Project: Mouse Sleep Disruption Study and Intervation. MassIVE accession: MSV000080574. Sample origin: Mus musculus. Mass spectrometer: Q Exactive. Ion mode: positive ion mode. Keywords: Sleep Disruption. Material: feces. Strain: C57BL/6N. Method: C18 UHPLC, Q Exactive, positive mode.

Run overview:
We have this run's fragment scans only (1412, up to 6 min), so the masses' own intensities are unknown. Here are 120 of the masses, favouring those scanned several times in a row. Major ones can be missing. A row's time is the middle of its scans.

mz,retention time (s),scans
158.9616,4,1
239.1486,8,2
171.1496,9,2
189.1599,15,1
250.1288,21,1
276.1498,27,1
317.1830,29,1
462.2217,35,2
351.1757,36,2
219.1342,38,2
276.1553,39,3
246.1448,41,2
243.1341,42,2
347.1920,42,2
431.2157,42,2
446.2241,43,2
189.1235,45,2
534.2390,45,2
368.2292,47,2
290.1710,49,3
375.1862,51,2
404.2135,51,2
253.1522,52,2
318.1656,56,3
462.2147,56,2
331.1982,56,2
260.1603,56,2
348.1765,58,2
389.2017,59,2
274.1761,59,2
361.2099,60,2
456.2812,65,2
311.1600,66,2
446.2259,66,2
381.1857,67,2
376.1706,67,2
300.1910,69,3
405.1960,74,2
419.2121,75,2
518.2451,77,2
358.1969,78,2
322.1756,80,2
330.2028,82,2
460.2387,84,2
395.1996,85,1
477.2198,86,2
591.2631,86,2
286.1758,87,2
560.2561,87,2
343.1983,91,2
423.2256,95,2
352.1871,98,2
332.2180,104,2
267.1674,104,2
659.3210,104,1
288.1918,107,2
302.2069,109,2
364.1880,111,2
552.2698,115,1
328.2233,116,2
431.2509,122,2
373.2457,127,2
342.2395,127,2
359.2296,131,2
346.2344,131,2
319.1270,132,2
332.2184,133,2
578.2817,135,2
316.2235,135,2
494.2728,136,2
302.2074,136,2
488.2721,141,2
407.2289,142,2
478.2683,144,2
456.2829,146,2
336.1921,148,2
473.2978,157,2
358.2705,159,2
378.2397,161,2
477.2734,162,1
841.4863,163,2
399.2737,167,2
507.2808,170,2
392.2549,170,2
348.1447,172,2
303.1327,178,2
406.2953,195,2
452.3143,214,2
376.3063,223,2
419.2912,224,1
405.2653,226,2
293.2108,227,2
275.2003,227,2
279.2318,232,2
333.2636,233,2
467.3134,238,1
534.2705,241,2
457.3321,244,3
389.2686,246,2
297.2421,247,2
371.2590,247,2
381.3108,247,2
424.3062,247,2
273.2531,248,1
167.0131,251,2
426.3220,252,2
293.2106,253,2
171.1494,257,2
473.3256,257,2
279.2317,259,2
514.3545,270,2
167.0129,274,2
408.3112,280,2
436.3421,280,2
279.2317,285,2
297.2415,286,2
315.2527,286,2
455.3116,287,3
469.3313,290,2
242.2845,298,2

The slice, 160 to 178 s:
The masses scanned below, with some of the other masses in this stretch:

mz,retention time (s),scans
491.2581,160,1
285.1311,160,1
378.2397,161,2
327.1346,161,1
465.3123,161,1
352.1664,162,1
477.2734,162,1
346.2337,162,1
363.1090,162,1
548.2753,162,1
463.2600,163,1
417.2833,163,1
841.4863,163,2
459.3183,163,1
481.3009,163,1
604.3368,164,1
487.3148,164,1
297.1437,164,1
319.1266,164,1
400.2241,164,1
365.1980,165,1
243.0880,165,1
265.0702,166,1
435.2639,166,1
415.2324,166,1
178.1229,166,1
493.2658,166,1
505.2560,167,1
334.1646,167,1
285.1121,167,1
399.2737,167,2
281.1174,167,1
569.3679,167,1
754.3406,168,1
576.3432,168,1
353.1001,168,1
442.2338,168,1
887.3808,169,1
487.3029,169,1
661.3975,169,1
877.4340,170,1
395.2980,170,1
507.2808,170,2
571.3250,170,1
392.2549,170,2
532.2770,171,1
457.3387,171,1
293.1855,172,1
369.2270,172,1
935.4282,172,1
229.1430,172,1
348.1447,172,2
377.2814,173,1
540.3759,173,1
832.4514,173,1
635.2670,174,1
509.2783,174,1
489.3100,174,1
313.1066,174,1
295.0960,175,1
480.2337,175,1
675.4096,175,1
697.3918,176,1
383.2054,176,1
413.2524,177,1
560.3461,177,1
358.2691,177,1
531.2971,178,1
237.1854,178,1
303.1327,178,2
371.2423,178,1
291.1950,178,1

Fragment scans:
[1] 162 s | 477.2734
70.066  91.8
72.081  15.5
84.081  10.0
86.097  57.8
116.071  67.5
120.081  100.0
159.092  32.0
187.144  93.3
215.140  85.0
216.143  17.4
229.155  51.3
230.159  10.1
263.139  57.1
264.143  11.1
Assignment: Ion formula probably C21H41N4O6S+. The call may need more than this one scan.
Peaks: 70.066 C4H8N+; 72.081 C4H10N+; 84.081 C5H10N+; 86.097 C5H12N+; 116.071 C5H10NO2+; 159.092 C10H11N2+; 187.144 C9H19N2O2+; 215.140 C10H19N2O3+; 229.155 C11H21N2O3+

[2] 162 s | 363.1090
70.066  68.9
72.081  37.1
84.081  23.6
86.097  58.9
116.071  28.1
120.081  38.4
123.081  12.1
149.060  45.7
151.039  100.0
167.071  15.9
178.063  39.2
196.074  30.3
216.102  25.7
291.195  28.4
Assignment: Low-mass fragments fit 116.071 C5H10NO2+, 86.097 C5H12N+, 84.081 C5H10N+, 72.081 C4H10N+, 70.066 C4H8N+. Ranked ion formulas (unconfirmed): C19H15N4O4+, score 0.16. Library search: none.

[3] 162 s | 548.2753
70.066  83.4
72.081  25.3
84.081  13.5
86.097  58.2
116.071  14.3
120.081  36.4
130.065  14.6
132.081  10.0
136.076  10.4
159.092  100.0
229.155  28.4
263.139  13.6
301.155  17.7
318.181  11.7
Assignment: Low-mass fragments fit 132.081 C9H10N+, 130.065 C9H8N+, 116.071 C5H10NO2+, 86.097 C5H12N+, 84.081 C5H10N+, 72.081 C4H10N+, 70.066 C4H8N+. Formula: undetermined. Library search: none.

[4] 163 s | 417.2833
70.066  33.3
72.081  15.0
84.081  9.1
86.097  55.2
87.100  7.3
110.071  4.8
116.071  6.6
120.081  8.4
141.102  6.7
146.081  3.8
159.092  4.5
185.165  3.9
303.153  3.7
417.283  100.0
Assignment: Low-mass fragments fit 146.081 C6H12NO3+, 116.071 C5H10NO2+, 86.097 C5H12N+, 84.081 C5H10N+, 72.081 C4H10N+, 70.066 C4H8N+. Formula: undetermined. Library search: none.

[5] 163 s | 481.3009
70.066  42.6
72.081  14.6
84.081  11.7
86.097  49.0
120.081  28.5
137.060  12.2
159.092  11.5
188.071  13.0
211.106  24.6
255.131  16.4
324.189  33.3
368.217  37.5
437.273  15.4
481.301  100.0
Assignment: C22H42N4NaO6+; most likely C22H42N4O6 as [M+Na]+. No structure assigned. This ion alone may not settle the call.
Peaks: 70.066 C4H8N+; 72.081 C4H10N+; 84.081 C5H10N+; 86.097 C5H12N+; 137.060 C8H9O2+; 159.092 C10H11N2+; 188.071 C11H10NO2+; 211.106 C8H16N2NaO3+; 324.189 C14H27N3NaO4+; 481.301 precursor

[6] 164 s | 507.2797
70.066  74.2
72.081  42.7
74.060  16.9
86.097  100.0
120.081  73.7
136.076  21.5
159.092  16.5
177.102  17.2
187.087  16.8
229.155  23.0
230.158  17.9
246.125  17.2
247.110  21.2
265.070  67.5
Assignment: C25H39N4O7+; most likely C25H38N4O7 as [M+H]+. No structure assigned. This scan alone may not settle the call.
Peaks: 70.066 C4H8N+; 72.081 C4H10N+; 74.060 C3H8NO+; 86.097 C5H12N+; 136.076 C8H10NO+; 159.092 C10H11N2+; 177.102 C10H13N2O+; 187.087 C11H11N2O+; 229.155 C11H21N2O3+; 246.125 C13H16N3O2+; 247.110 C16H13N3+•

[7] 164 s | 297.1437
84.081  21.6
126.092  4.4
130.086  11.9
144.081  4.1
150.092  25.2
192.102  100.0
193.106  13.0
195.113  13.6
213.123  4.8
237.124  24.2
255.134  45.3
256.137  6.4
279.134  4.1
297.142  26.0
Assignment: C14H21N2O5+; most likely C14H20N2O5 as [M+H]+. No structure assigned.
Peaks: 84.081 C5H10N+; 126.092 C7H12NO+; 130.086 C6H12NO2+; 144.081 C10H10N+; 150.092 C9H12NO+; 192.102 C11H14NO2+; 195.113 C10H15N2O2+; 213.123 C10H17N2O3+ loss of C4H4O2; 237.124 C12H17N2O3+ loss of C2H4O2; 255.134 C12H19N2O4+ loss of C2H2O; 279.134 C14H19N2O4+ loss of H2O; 297.142 precursor

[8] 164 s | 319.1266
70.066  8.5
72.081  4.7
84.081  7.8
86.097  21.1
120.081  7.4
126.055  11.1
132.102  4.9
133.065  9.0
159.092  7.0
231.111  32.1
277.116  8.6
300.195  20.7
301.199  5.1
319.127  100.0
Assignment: Comes out with scan 7, and together they fit one molecule, C14H20N2O5, as [M+H]+ there and [M+Na]+ here. That would make the ion C14H20N2NaO5+.
Peaks: 70.066 C4H8N+; 72.081 C4H10N+; 84.081 C5H10N+; 86.097 C5H12N+; 126.055 C6H8NO2+; 132.102 C6H14NO2+; 133.065 C9H9O+; 159.092 C10H11N2+; 231.111 C11H16N2NaO2+ loss of C3H4O3; 277.116 C12H18N2NaO4+ loss of C2H2O; 319.127 precursor

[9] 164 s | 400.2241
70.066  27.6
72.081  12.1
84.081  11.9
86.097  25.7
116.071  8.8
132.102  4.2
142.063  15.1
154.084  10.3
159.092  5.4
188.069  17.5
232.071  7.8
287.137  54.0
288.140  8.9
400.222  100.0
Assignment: Ion formula probably C20H31N3NaO4+. This ion alone may not settle the call.
Peaks: 70.066 C4H8N+; 72.081 C4H10N+; 84.081 C5H10N+; 86.097 C5H12N+; 116.071 C5H10NO2+; 132.102 C6H14NO2+; 142.063 C8H9NNa+; 154.084 C6H13NNaO2+; 159.092 C10H11N2+; 188.069 C9H11NNaO2+; 287.137 C14H20N2NaO3+; 400.222 precursor

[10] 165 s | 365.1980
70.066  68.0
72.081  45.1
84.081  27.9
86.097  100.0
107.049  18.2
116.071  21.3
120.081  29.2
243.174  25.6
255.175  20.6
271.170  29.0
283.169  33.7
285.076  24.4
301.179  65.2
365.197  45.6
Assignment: Ranked ion formulas (unconfirmed): C21H25N4O2+, score 0.55. Top candidate: [M+H]+ of C21H24N4O2. Under C21H25N4O2+: assigned product ions: 283.169 C19H23O2+, 271.170 C18H23O2+, 255.175 C18H23O+, 243.174 C17H23O+, 116.071 C5H10NO2+, 107.049 C7H7O+, 86.097 C5H12N+, 84.081 C5H10N+, 72.081 C4H10N+, 70.066 C4H8N+. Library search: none.

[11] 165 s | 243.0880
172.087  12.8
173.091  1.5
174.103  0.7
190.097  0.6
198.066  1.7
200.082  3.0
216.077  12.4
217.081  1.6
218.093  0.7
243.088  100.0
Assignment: [M+H]+, C12H10N4O2, Cc1cc2nc3[nH]c(=O)[nH]c(=O)c3nc2cc1C, lumichrome [level 2].
Peaks: 172.087 C10H10N3+ loss of C2HNO2; 198.066 C11H8N3O+ loss of CH3NO; 200.082 C11H10N3O+ loss of HNCO; 216.077 C11H10N3O2+ loss of HCN; 243.088 precursor

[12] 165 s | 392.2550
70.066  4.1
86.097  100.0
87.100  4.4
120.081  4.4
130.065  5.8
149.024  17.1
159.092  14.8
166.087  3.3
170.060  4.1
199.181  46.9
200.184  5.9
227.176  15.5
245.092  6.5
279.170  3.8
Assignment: Tentatively Leu-Leu-Phe, CC(C)CC(N)C(=O)NC(CC(C)C)C(=O)NC(Cc1ccccc1)C(=O)O or a related isomer (C21H33N3O4, [M+H]+).
Chance of each structure for C21H33N3O4 [M+H]+: Leu-Leu-Phe, CC(C)CC(N)C(=O)NC(CC(C)C)C(=O)NC(Cc1ccccc1)C(=O)O 10%; Leu-Ile-Phe, CCC(C)C(NC(=O)C(N)CC(C)C)C(=O)NC(Cc1ccccc1)C(=O)O 4%; other 86%
Peaks: 70.066 C4H8N+; 86.097 C5H12N+; 130.065 C9H8N+; 149.024 C8H5O3+; 159.092 C10H11N2+; 170.060 C11H8NO+; 199.181 C11H23N2O+; 227.176 C12H23N2O2+

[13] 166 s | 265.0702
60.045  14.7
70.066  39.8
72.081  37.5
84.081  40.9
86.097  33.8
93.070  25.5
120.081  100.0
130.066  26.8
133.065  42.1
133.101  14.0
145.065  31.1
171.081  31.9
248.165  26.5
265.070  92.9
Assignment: Comes out with scan 11, and together they fit one molecule, C12H10N4O2, as [M+H]+ there and [M+Na]+ here. So this ion is probably C12H10N4NaO2+.

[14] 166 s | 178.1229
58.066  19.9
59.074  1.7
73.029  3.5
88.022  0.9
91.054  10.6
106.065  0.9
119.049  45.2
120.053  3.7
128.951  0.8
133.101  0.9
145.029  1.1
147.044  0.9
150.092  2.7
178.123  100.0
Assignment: The ion is C11H16NO+.
Chance of each structure for C11H16NO [M]+: (3-formylphenyl)methyl-trimethylazanium, C[N+](C)(C)Cc1cccc(C=O)c1 34%; (2-formylphenyl)methyl-trimethylazanium, C[N+](C)(C)Cc1ccccc1C=O 27%; trimethyl(phenacyl)azanium, C[N+](C)(C)CC(=O)c1ccccc1 16%; (4-formylphenyl)methyl-trimethylazanium, C[N+](C)(C)Cc1ccc(C=O)cc1 4%; other 19%
Peaks: 58.066 C3H8N+; 91.054 C7H7+ loss of C4H9NO; 119.049 C8H7O+ loss of C3H9N; 150.092 C9H12NO+ loss of C2H4; 178.123 precursor

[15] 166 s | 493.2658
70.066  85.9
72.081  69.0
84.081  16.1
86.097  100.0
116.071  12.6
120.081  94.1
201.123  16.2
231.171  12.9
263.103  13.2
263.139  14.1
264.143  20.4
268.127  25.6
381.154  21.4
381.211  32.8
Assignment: C24H37N4O7+; most likely C24H36N4O7 as [M+H]+. No structure assigned.
Peaks: 70.066 C4H8N+; 72.081 C4H10N+; 84.081 C5H10N+; 86.097 C5H12N+; 116.071 C5H10NO2+; 201.123 C9H17N2O3+; 231.171 C11H23N2O3+; 263.103 C13H15N2O4+; 263.139 C14H19N2O3+; 381.154 C17H23N3O7+•; 381.211 C18H29N4O5+

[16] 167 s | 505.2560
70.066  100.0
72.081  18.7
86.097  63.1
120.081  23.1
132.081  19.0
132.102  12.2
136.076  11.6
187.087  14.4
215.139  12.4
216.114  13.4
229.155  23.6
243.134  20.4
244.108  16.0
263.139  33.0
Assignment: Ion formula probably C27H33N6O4+. This ion alone may not settle the call.
Peaks: 70.066 C4H8N+; 72.081 C4H10N+; 86.097 C5H12N+; 132.081 C9H10N+; 132.102 C6H14NO2+; 136.076 C8H10NO+; 187.087 C11H11N2O+; 215.139 C10H19N2O3+; 216.114 C12H14N3O+; 229.155 C11H21N2O3+; 244.108 C13H14N3O2+; 263.139 C14H19N2O3+

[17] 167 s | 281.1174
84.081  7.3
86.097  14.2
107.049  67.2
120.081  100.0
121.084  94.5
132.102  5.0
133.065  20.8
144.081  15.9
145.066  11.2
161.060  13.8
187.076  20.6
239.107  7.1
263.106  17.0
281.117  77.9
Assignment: Neutral losses: H2O to 263.106. Low-mass fragments fit 144.081 C10H10N+, 86.097 C5H12N+, 84.081 C5H10N+. Formula: undetermined. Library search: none.

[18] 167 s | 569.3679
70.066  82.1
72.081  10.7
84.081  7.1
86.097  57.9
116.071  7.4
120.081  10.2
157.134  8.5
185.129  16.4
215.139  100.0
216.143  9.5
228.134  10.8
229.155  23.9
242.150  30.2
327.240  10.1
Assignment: Ion formula probably C27H49N6O7+. This scan alone may not settle the call.
Peaks: 70.066 C4H8N+; 72.081 C4H10N+; 84.081 C5H10N+; 86.097 C5H12N+; 116.071 C5H10NO2+; 157.134 C8H17N2O+; 185.129 C9H17N2O2+; 215.139 C10H19N2O3+; 228.134 C10H18N3O3+; 229.155 C11H21N2O3+; 242.150 C11H20N3O3+; 327.240 C16H31N4O3+

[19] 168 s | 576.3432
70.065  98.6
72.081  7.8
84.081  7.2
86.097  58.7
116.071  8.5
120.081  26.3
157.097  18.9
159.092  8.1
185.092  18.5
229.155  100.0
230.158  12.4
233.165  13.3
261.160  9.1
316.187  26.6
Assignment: Tentatively CCC(C)C(NC(=O)C(CO)NC(=O)C1CCCN1C(=O)C(CC(C)C)NC(=O)C(N)Cc1ccccc1)C(=O)O or a related isomer (C29H45N5O7, [M+H]+). Class: Polypeptides.
Peaks: 70.065 C4H8N+; 72.081 C4H10N+; 84.081 C5H10N+; 86.097 C5H12N+; 116.071 C5H10NO2+; 157.097 C7H13N2O2+; 159.092 C10H11N2+; 185.092 C8H13N2O3+; 229.155 C11H21N2O3+; 233.165 C14H21N2O+; 261.160 C15H21N2O2+; 316.187 C14H26N3O5+

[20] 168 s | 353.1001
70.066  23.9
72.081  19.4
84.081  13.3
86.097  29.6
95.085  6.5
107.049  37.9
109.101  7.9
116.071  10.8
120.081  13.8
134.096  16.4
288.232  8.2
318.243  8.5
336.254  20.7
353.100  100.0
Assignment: Low-mass fragments fit 134.096 C9H12N+, 116.071 C5H10NO2+, 109.101 C8H13+, 95.085 C7H11+, 86.097 C5H12N+, 84.081 C5H10N+, 72.081 C4H10N+, 70.066 C4H8N+. Formula: undetermined. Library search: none.

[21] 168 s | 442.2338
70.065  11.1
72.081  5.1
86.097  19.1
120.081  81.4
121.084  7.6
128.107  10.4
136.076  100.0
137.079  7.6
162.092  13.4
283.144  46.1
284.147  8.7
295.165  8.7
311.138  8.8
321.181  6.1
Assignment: C24H32N3O5+; most likely C24H31N3O5 as [M+H]+. No structure assigned. Class: Carboxylic acids and derivatives.
Chance of each structure for C24H31N3O5 [M+H]+: Tyr-Phe-Leu, CC(C)CC(NC(=O)C(Cc1ccccc1)NC(=O)C(N)Cc1ccc(O)cc1)C(=O)O 9%; Phe-Tyr-Leu, CC(C)CC(NC(=O)C(Cc1ccc(O)cc1)NC(=O)C(N)Cc1ccccc1)C(=O)O 8%; Phe-Tyr-Ile, CCC(C)C(NC(=O)C(Cc1ccc(O)cc1)NC(=O)C(N)Cc1ccccc1)C(=O)O 6%; Tyr-Phe-Ile, CCC(C)C(NC(=O)C(Cc1ccccc1)NC(=O)C(N)Cc1ccc(O)cc1)C(=O)O 4%; other 73%
Peaks: 70.065 C4H8N+; 72.081 C4H10N+; 86.097 C5H12N+; 128.107 C7H14NO+; 136.076 C8H10NO+; 162.092 C10H12NO+; 283.144 C17H19N2O2+; 295.165 C15H23N2O4+; 311.138 C18H19N2O3+; 321.181 C17H25N2O4+

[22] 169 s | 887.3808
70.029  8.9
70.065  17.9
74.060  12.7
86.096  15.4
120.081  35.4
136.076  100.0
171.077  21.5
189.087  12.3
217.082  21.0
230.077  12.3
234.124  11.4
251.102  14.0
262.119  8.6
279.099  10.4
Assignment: Low-mass fragments fit 86.096 C5H12N+, 74.060 C3H8NO+, 70.065 C4H8N+, 70.029 C3H4NO+. Formula: undetermined. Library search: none.

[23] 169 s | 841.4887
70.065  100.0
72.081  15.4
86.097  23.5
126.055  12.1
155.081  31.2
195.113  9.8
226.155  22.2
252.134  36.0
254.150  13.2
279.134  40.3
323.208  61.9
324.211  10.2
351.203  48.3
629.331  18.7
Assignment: Ion formula probably C42H65N8O10+. This scan alone may not settle the call.
Peaks: 70.065 C4H8N+; 72.081 C4H10N+; 86.097 C5H12N+; 126.055 C6H8NO2+; 155.081 C7H11N2O2+; 195.113 C10H15N2O2+; 226.155 C11H20N3O2+; 252.134 C12H18N3O3+; 254.150 C12H20N3O3+

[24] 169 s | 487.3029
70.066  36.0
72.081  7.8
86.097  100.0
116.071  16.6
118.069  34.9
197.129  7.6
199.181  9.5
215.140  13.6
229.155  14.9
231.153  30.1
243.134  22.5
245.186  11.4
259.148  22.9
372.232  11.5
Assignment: Low-mass fragments fit 116.071 C5H10NO2+, 86.097 C5H12N+, 72.081 C4H10N+, 70.066 C4H8N+. Formula: undetermined. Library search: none.

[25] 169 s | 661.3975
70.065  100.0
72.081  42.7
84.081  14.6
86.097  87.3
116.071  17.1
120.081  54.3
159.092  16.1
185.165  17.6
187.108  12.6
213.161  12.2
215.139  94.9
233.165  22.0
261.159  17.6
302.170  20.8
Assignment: Ion formula probably C33H53N6O8+. This scan alone may not settle the call.
Peaks: 70.065 C4H8N+; 72.081 C4H10N+; 84.081 C5H10N+; 86.097 C5H12N+; 116.071 C5H10NO2+; 159.092 C10H11N2+; 185.165 C10H21N2O+; 187.108 C8H15N2O3+; 213.161 C11H21N2O2+; 215.139 C10H19N2O3+; 233.165 C14H21N2O+; 261.159 C15H21N2O2+; 302.170 C13H24N3O5+

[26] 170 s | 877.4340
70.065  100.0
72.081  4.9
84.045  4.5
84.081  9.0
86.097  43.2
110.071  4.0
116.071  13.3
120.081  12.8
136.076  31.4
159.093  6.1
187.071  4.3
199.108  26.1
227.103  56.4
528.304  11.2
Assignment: Ion formula probably C40H61N8O14+.
Peaks: 70.065 C4H8N+; 72.081 C4H10N+; 84.045 C4H6NO+; 84.081 C5H10N+; 86.097 C5H12N+; 110.071 C5H8N3+; 116.071 C5H10NO2+; 136.076 C8H10NO+; 159.093 C10H11N2+; 187.071 C7H11N2O4+; 199.108 C9H15N2O3+

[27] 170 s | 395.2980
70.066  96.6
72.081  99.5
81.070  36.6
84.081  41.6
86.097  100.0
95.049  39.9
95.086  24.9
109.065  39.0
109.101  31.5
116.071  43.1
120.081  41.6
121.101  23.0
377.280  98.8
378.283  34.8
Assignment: Low-mass fragments fit 121.101 C9H13+, 116.071 C5H10NO2+, 109.101 C8H13+, 95.086 C7H11+, 86.097 C5H12N+, 84.081 C5H10N+, 81.070 C6H9+, 72.081 C4H10N+, 70.066 C4H8N+. Formula: undetermined. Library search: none.

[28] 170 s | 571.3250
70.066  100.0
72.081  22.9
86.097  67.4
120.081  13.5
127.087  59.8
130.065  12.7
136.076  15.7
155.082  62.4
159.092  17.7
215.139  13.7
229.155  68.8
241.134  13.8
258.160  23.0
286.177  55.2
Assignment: Low-mass fragments fit 130.065 C9H8N+, 86.097 C5H12N+, 72.081 C4H10N+, 70.066 C4H8N+. Formula: undetermined. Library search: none.

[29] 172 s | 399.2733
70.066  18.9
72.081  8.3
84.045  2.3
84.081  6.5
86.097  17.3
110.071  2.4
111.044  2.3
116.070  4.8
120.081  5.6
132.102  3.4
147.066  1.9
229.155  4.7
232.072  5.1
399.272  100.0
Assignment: Low-mass fragments fit 116.070 C5H10NO2+, 86.097 C5H12N+, 84.081 C5H10N+, 84.045 C4H6NO+, 72.081 C4H10N+, 70.066 C4H8N+. Formula: undetermined. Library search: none.

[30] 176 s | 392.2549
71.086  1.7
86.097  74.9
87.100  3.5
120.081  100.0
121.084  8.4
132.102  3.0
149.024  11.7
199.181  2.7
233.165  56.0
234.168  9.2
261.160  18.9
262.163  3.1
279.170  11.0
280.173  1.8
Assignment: C21H34N3O4+; most likely C21H33N3O4 as [M+H]+. No structure assigned.
Chance of each structure for C21H33N3O4 [M+H]+: Leu-Leu-Phe, CC(C)CC(N)C(=O)NC(CC(C)C)C(=O)NC(Cc1ccccc1)C(=O)O 14%; Ile-Leu-Phe, CCC(C)C(N)C(=O)NC(CC(C)C)C(=O)NC(Cc1ccccc1)C(=O)O 5%; Ile-Ile-Phe, CCC(C)C(N)C(=O)NC(C(=O)NC(Cc1ccccc1)C(=O)O)C(C)CC 4%; Leu-Ile-Phe, CCC(C)C(NC(=O)C(N)CC(C)C)C(=O)NC(Cc1ccccc1)C(=O)O 3%; other 74%
Peaks: 86.097 C5H12N+; 149.024 C8H5O3+; 233.165 C14H21N2O+; 261.160 C15H21N2O2+; 279.170 C15H23N2O3+

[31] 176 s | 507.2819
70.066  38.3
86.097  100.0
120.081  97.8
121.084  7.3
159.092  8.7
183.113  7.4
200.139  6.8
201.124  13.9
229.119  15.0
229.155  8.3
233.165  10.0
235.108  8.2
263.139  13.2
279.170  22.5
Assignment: C25H39N4O7+; most likely C25H38N4O7 as [M+H]+. No structure assigned.
Peaks: 70.066 C4H8N+; 86.097 C5H12N+; 159.092 C10H11N2+; 183.113 C9H15N2O2+; 200.139 C9H18N3O2+; 201.124 C9H17N2O3+; 229.119 C10H17N2O4+; 229.155 C11H21N2O3+; 233.165 C14H21N2O+; 235.108 C12H15N2O3+; 263.139 C14H19N2O3+; 279.170 C15H23N2O3+

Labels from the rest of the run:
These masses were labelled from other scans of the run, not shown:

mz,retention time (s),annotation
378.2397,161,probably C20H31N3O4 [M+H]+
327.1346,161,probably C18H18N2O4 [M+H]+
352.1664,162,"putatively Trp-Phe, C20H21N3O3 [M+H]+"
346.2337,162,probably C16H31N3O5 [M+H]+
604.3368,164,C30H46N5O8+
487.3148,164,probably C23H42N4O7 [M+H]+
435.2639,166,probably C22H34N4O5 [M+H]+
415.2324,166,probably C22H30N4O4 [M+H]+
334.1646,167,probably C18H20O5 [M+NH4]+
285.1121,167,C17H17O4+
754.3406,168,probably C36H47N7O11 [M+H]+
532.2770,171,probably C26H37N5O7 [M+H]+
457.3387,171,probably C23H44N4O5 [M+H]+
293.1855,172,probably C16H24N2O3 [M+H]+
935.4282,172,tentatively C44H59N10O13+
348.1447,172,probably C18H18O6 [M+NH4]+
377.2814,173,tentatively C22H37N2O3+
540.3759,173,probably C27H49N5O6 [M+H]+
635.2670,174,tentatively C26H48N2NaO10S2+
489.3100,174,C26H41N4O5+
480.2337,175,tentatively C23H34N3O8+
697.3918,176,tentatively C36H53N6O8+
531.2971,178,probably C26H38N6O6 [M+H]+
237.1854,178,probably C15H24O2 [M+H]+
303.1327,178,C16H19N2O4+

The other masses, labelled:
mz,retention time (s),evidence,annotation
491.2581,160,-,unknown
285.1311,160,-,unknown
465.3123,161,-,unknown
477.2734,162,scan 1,tentatively C21H41N4O6S+
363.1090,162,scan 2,unknown
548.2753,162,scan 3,unknown
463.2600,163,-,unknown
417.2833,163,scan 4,unknown
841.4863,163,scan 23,tentatively C42H65N8O10+
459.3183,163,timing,probably [M+H]+ of the molecule that gives 481.3009 (C22H42N4O6)
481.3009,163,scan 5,probably C22H42N4O6 [M+Na]+
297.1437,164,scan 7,probably C14H20N2O5 [M+H]+
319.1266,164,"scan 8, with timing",probably [M+Na]+ of the molecule that gives 297.1437 (C14H20N2O5)
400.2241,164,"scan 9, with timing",probably [M+Na]+ of the molecule that gives 378.2397 (C20H31N3O4)
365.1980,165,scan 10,unknown
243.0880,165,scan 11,"putatively lumichrome, C12H10N4O2 [M+H]+"
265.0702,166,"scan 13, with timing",probably [M+Na]+ of the molecule that gives 243.0880 (putatively lumichrome)
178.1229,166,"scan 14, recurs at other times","C11H16NO+ (perhaps background, or a peak's tail)"
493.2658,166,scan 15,probably C24H36N4O7 [M+H]+
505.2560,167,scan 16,tentatively C27H33N6O4+
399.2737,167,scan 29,unknown
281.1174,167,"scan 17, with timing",probably [M+H-2H2O]+ of the molecule that gives 334.1646 (C18H20O5)
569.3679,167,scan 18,tentatively C27H49N6O7+
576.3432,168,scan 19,"tentatively CCC(C)C(NC(=O)C(CO)NC(=O)C1CCCN1C(=O)C(CC(C)C)NC(=O)C(N)Cc1ccccc1)C(=O)O or an isomer, C29H45N5O7 [M+H]+"
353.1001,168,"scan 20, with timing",probably [M+Na]+ of the molecule that gives 348.1447 (C18H18O6)
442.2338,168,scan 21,probably C24H31N3O5 [M+H]+
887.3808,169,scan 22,unknown
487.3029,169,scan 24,unknown
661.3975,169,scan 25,tentatively C33H53N6O8+
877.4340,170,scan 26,tentatively C40H61N8O14+
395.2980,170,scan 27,unknown
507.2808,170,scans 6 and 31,probably C25H38N4O7 [M+H]+
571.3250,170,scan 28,unknown
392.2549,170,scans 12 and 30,"tentatively Leu-Leu-Phe or an isomer, C21H33N3O4 [M+H]+"
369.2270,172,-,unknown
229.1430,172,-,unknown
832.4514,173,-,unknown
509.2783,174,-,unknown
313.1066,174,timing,probably [M+H-H2O]+ of the molecule that gives 348.1447 (C18H18O6)
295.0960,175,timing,probably [M+H-2H2O]+ of the molecule that gives 348.1447 (C18H18O6)
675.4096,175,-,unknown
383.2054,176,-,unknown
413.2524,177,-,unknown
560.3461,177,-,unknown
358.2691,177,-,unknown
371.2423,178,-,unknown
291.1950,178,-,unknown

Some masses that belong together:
- At 161 s, 2 masses probably come from one molecule, C20H31N3O4: 378.2397 [M+H]+ and 400.2241 [M+Na]+.
- At 163 s, 2 masses probably come from one molecule, C22H42N4O6: 481.3009 [M+Na]+ and 459.3183 [M+H]+.
- At 164 s, 2 masses probably come from one molecule, C14H20N2O5: 297.1437 [M+H]+ and 319.1266 [M+Na]+.
- At 165 s, 2 masses probably come from one molecule, putatively lumichrome (C12H10N4O2): 243.0880 [M+H]+ and 265.0702 [M+Na]+.
- At 167 s, 2 masses probably come from one molecule, C18H20O5: 334.1646 [M+NH4]+ and 281.1174 [M+H-2H2O]+.
- At 172 s, 4 masses probably come from one molecule, C18H18O6: 348.1447 [M+NH4]+, 353.1001 [M+Na]+, 313.1066 [M+H-H2O]+ and 295.0960 [M+H-2H2O]+.